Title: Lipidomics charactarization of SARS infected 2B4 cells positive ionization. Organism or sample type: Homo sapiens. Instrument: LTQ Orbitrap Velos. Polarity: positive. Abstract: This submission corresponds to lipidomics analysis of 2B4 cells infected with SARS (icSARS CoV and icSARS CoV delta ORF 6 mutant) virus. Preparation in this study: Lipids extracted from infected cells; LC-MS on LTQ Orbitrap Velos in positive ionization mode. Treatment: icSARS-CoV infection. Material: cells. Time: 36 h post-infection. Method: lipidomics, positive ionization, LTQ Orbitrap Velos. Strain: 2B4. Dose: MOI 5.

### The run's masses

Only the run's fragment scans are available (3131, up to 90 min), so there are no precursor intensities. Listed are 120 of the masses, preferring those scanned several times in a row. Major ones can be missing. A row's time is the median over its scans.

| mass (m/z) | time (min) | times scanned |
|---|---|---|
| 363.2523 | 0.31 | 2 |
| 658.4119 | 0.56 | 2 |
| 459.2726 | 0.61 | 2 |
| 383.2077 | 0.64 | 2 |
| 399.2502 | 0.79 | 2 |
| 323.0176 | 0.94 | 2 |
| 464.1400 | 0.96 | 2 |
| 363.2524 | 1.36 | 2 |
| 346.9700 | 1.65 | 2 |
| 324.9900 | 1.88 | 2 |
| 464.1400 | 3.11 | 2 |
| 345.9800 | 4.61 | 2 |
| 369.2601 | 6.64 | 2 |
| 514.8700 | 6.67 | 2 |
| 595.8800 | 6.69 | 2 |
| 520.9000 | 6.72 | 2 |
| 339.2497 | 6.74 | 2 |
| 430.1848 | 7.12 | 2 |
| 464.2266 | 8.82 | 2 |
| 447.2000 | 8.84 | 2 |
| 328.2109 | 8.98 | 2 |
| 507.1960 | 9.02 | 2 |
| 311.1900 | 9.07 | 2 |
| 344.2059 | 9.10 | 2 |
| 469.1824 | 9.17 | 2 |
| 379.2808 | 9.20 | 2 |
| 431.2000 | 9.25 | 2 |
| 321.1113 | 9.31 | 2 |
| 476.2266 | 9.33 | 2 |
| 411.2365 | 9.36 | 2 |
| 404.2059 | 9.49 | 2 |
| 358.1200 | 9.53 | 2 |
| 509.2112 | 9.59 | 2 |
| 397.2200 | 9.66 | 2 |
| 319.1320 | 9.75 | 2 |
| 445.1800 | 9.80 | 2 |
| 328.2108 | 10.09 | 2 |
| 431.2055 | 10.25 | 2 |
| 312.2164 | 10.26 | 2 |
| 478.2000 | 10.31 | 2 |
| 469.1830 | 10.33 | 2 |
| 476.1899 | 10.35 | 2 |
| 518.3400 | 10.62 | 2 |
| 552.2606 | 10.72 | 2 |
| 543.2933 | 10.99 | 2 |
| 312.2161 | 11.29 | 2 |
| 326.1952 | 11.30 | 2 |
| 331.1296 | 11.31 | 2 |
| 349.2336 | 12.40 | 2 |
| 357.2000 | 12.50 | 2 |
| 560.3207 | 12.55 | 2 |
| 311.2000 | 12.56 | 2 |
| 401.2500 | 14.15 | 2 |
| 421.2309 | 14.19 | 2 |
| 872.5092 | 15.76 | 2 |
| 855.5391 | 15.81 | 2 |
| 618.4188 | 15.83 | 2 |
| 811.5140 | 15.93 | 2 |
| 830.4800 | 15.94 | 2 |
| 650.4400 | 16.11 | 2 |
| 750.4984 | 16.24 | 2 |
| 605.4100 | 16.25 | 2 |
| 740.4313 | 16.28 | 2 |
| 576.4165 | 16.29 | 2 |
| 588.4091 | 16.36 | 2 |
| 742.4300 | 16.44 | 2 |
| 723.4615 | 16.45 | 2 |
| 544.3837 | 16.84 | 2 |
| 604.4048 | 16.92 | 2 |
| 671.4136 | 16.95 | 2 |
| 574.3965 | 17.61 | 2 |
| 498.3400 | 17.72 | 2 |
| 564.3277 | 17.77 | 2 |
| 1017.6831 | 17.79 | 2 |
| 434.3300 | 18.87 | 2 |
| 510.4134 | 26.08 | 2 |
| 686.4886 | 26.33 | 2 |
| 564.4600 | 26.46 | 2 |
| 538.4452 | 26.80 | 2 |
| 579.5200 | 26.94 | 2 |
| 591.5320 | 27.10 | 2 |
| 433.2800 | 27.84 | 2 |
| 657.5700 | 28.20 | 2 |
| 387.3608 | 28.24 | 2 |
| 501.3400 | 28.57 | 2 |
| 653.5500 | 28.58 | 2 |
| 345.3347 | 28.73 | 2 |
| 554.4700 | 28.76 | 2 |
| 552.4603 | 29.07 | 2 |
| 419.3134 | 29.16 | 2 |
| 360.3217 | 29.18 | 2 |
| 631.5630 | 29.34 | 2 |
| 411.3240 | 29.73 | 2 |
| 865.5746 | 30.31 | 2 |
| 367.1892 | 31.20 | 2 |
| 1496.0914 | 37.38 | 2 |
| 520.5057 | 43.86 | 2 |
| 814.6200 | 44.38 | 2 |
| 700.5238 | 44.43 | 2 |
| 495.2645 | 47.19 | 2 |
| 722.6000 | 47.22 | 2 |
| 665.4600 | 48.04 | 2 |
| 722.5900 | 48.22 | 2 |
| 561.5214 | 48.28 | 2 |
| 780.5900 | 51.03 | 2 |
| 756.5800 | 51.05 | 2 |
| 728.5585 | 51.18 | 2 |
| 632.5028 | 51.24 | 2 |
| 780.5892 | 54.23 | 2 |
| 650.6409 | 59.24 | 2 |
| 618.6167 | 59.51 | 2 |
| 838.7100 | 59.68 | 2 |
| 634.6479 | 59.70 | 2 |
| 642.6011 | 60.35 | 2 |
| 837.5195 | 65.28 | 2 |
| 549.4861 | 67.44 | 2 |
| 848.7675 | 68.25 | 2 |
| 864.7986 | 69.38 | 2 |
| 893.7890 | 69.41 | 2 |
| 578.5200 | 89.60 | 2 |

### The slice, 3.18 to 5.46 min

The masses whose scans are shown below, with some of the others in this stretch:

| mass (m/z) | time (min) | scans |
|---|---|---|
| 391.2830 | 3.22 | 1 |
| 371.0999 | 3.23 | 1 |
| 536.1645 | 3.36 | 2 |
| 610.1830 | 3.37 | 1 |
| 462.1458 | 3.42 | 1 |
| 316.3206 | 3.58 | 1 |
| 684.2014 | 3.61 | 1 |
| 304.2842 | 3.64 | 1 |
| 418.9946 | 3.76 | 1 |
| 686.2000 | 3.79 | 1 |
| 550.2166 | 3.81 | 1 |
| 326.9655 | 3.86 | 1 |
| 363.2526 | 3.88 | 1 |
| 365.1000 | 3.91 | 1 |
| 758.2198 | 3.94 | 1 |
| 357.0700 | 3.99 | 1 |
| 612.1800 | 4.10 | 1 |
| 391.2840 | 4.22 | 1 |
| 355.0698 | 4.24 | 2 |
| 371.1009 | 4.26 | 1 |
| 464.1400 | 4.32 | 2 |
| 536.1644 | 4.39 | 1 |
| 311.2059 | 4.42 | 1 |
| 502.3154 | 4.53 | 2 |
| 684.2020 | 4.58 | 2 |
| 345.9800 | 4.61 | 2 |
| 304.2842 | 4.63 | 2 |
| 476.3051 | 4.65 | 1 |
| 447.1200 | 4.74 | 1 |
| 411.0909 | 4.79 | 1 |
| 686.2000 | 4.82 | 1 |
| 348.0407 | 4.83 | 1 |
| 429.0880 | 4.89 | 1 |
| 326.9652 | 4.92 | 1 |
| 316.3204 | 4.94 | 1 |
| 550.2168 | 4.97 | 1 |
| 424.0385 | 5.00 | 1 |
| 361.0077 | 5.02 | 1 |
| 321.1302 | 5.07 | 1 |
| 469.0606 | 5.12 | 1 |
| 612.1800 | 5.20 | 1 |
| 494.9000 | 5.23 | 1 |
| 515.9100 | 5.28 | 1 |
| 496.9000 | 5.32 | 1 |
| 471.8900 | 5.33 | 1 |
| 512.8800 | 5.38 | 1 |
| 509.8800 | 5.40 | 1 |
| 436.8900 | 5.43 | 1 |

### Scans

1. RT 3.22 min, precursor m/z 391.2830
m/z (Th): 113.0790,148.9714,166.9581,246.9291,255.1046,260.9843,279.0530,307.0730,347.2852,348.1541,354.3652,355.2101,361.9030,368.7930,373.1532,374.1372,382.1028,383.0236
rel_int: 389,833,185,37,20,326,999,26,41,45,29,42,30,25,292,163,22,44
Tentative composition C24H39O4+. A better scan would help confirm this. Some main peaks are unassigned, so the spectrum may be mixed.

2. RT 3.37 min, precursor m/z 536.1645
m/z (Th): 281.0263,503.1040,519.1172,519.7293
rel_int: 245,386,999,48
Likely siloxane background ion. A better scan would help confirm this.

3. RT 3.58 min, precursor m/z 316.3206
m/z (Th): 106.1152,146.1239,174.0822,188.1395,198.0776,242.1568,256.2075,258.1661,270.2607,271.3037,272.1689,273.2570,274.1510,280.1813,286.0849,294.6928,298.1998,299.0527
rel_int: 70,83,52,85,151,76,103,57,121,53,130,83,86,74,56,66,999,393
Tentative composition C19H42NO2+. Some main peaks are unassigned, so the spectrum may be mixed.

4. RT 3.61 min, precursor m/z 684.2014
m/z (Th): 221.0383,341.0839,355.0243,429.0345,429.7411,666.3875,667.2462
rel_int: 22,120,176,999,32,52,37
Likely siloxane background ion. A better scan would help confirm this.

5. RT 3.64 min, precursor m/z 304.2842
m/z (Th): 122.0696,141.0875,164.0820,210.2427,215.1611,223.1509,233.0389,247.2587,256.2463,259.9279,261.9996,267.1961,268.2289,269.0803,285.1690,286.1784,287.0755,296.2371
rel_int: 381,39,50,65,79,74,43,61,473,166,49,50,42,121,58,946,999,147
Tentative composition C17H38NO3+. A better scan would help confirm this. Some main peaks are unassigned, so the spectrum may be mixed.

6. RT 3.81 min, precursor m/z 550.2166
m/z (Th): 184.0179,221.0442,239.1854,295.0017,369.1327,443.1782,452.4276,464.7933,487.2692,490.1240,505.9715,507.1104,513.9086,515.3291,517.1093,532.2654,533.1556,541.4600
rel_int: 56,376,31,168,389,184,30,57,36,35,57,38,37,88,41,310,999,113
Likely siloxane background ion. A better scan would help confirm this.

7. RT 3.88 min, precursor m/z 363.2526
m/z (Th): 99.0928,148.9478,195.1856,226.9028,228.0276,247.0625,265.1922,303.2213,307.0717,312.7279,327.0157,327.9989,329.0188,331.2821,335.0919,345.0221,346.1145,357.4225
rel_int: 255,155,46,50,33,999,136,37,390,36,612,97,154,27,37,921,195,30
Tentative composition C22H35O4+. A better scan would help confirm this. Some main peaks are unassigned, so the spectrum may be mixed.

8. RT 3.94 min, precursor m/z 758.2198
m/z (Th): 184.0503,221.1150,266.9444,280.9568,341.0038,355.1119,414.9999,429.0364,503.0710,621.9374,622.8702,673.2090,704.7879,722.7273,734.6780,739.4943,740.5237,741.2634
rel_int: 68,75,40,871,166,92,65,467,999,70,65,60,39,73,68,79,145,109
Likely siloxane background ion. A better scan would help confirm this.

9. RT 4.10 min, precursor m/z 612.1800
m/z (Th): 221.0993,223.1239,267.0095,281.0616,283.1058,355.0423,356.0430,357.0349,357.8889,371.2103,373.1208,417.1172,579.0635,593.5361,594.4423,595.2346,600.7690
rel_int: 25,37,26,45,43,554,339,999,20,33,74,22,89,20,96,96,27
Likely siloxane background ion. A better scan would help confirm this.

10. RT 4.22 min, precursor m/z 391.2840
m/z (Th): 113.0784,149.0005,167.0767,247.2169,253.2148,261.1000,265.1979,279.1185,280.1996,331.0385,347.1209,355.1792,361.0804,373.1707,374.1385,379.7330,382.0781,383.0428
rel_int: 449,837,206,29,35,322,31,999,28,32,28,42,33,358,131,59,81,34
Tentative composition C24H39O4+. A better scan would help confirm this. Some main peaks are unassigned, so the spectrum may be mixed.

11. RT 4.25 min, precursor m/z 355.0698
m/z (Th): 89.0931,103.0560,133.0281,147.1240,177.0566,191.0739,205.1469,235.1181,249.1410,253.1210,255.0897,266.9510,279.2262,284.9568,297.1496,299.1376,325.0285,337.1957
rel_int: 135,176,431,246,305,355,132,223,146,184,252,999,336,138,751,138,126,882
Likely siloxane background ion. A better scan would help confirm this.

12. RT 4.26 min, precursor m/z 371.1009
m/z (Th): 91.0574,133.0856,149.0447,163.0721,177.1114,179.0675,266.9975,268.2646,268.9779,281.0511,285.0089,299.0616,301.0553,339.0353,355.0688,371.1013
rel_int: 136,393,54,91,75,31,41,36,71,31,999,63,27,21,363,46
Likely siloxane background ion. A better scan would help confirm this.

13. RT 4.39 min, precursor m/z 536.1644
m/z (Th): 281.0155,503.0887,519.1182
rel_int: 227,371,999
Likely siloxane background ion. A better scan would help confirm this.

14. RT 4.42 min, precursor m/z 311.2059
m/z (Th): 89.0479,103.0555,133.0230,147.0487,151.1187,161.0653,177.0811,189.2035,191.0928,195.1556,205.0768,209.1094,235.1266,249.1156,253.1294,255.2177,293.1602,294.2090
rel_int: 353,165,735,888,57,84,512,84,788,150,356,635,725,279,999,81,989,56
Tentative composition C14H31O7+. A better scan would help confirm this. Some main peaks are unassigned, so the spectrum may be mixed.

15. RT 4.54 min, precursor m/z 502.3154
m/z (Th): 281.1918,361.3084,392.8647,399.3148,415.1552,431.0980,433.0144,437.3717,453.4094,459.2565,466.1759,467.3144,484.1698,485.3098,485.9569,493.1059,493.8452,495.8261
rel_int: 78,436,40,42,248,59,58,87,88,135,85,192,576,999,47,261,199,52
Tentative composition C29H44NO6+. A better scan would help confirm this. Some main peaks are unassigned, so the spectrum may be mixed.

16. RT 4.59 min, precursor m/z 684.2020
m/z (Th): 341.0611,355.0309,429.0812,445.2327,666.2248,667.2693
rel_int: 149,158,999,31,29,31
Likely siloxane background ion. A better scan would help confirm this.

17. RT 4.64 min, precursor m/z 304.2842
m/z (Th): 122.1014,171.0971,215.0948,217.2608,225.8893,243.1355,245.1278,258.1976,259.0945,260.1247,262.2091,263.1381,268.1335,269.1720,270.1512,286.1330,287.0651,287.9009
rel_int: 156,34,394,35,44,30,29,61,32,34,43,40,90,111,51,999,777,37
The ion is C17H38NO3+. A better scan would help confirm this. Some main peaks are unassigned, so the spectrum may be mixed.

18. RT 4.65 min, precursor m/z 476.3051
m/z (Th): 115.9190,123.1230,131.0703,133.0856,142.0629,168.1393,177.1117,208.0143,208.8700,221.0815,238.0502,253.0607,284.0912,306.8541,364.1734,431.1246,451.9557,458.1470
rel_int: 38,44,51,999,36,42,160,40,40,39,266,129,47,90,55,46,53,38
[M+NH4]+ of C20H42O11; best candidate, uncertain: decaethylene glycol, OCCOCCOCCOCCOCCOCCOCCOCCOCCOCCO. Class: Organooxygen compounds.
Peak formulas, by exact mass: 177.1117 = C8H17O4+; 133.0856 = C6H13O3+; 131.0703 = C6H11O3+
Ranked candidates for C20H42O11 [M+NH4]+: 57% decaethylene glycol, OCCOCCOCCOCCOCCOCCOCCOCCOCCOCCO; 43% not listed

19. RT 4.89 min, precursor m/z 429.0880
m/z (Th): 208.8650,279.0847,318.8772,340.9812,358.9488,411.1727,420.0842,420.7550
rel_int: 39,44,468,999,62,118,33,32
Likely inorganic or metal-containing ion. A better scan would help confirm this.

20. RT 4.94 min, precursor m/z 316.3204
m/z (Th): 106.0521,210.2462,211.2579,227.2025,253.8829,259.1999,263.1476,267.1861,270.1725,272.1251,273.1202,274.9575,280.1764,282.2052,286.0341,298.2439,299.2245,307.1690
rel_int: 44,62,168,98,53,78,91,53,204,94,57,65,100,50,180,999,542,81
Tentative composition C19H42NO2+. Some main peaks are unassigned, so the spectrum may be mixed.

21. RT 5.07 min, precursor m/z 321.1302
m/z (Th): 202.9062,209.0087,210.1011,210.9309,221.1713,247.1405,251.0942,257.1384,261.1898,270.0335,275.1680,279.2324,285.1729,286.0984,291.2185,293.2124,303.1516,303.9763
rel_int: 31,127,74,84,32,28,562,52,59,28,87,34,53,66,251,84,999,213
Tentative composition C15H22NaO6+. A better scan would help confirm this. Some main peaks are unassigned, so the spectrum may be mixed.

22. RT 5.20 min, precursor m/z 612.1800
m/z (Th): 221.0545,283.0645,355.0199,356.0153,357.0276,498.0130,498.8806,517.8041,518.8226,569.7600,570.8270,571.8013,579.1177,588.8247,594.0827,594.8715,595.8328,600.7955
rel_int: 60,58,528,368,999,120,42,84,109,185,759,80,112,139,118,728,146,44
Likely siloxane background ion. A better scan would help confirm this.

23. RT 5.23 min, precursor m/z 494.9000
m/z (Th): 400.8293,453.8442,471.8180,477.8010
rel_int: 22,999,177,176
Likely inorganic or metal-containing ion. A better scan would help confirm this.

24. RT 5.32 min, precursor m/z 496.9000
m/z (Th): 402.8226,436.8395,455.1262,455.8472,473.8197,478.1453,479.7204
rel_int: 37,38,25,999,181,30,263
Likely inorganic or metal-containing ion. A better scan would help confirm this.

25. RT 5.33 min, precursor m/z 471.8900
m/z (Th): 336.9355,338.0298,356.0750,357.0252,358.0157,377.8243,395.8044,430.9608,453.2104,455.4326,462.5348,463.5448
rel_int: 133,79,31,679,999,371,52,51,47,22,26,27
Likely inorganic or metal-containing ion. A better scan would help confirm this.

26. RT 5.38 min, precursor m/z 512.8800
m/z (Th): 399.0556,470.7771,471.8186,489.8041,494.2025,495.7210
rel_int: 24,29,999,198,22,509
Likely inorganic or metal-containing ion.

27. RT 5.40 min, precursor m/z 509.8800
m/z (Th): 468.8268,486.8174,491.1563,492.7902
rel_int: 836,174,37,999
Likely inorganic or metal-containing ion. A better scan would help confirm this.

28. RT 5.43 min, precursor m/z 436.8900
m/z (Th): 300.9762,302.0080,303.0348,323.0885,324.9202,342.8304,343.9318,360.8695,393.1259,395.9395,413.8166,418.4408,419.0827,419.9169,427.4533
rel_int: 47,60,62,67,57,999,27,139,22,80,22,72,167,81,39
Likely inorganic or metal-containing ion. A better scan would help confirm this.

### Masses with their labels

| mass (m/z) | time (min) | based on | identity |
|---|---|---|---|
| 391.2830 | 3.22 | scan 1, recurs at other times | tentatively C24H39O4+ (the spectrum may be mixed) (perhaps background, or a peak's tail) |
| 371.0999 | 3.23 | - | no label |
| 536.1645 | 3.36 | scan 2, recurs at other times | probably a siloxane background ion (perhaps background, or a peak's tail) |
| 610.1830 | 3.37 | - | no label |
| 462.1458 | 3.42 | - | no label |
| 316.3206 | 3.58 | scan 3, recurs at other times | tentatively C19H42NO2+ (the spectrum may be mixed) (perhaps background, or a peak's tail) |
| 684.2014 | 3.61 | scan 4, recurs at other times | probably a siloxane background ion (perhaps background, or a peak's tail) |
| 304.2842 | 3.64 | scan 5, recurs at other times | tentatively C17H38NO3+ (the spectrum may be mixed) (perhaps background, or a peak's tail) |
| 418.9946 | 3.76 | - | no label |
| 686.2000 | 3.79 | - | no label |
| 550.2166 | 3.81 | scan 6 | probably a siloxane background ion |
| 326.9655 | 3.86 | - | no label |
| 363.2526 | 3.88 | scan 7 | tentatively C22H35O4+ (the spectrum may be mixed) |
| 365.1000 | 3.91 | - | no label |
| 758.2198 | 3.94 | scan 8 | probably a siloxane background ion |
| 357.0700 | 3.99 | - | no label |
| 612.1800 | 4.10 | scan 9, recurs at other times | probably a siloxane background ion (perhaps background, or a peak's tail) |
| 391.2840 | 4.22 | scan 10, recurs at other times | tentatively C24H39O4+ (the spectrum may be mixed) (perhaps background, or a peak's tail) |
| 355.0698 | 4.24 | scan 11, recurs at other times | probably a siloxane background ion (perhaps background, or a peak's tail) |
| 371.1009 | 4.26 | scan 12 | probably a siloxane background ion |
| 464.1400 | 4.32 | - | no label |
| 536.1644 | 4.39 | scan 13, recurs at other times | probably a siloxane background ion (perhaps background, or a peak's tail) |
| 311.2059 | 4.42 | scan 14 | tentatively C14H31O7+ (the spectrum may be mixed) |
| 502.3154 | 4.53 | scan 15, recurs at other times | tentatively C29H44NO6+ (the spectrum may be mixed) (perhaps background, or a peak's tail) |
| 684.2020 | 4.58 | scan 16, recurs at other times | probably a siloxane background ion (perhaps background, or a peak's tail) |
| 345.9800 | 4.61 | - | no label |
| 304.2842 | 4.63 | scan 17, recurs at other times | probably C17H38NO3+ (the spectrum may be mixed) (perhaps background, or a peak's tail) |
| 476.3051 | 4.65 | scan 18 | tentatively decaethylene glycol, C20H42O11 [M+NH4]+, usually a lab contaminant |
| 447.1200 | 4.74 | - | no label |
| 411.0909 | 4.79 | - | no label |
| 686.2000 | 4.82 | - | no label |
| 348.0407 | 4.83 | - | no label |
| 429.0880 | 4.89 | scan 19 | probably an inorganic or metal-containing ion |
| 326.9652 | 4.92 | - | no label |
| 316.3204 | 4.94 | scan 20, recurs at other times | tentatively C19H42NO2+ (the spectrum may be mixed) (perhaps background, or a peak's tail) |
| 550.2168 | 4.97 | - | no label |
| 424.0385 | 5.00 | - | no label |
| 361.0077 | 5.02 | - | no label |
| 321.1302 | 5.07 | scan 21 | tentatively C15H22NaO6+ (the spectrum may be mixed) |
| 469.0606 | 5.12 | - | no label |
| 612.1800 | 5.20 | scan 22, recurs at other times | probably a siloxane background ion (perhaps background, or a peak's tail) |
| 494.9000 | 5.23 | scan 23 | probably an inorganic or metal-containing ion |
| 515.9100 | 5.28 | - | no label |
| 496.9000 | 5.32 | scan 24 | probably an inorganic or metal-containing ion |
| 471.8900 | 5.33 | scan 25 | probably an inorganic or metal-containing ion |
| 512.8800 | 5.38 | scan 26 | probably an inorganic or metal-containing ion |
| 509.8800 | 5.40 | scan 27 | probably an inorganic or metal-containing ion |
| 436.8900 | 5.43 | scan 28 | probably an inorganic or metal-containing ion |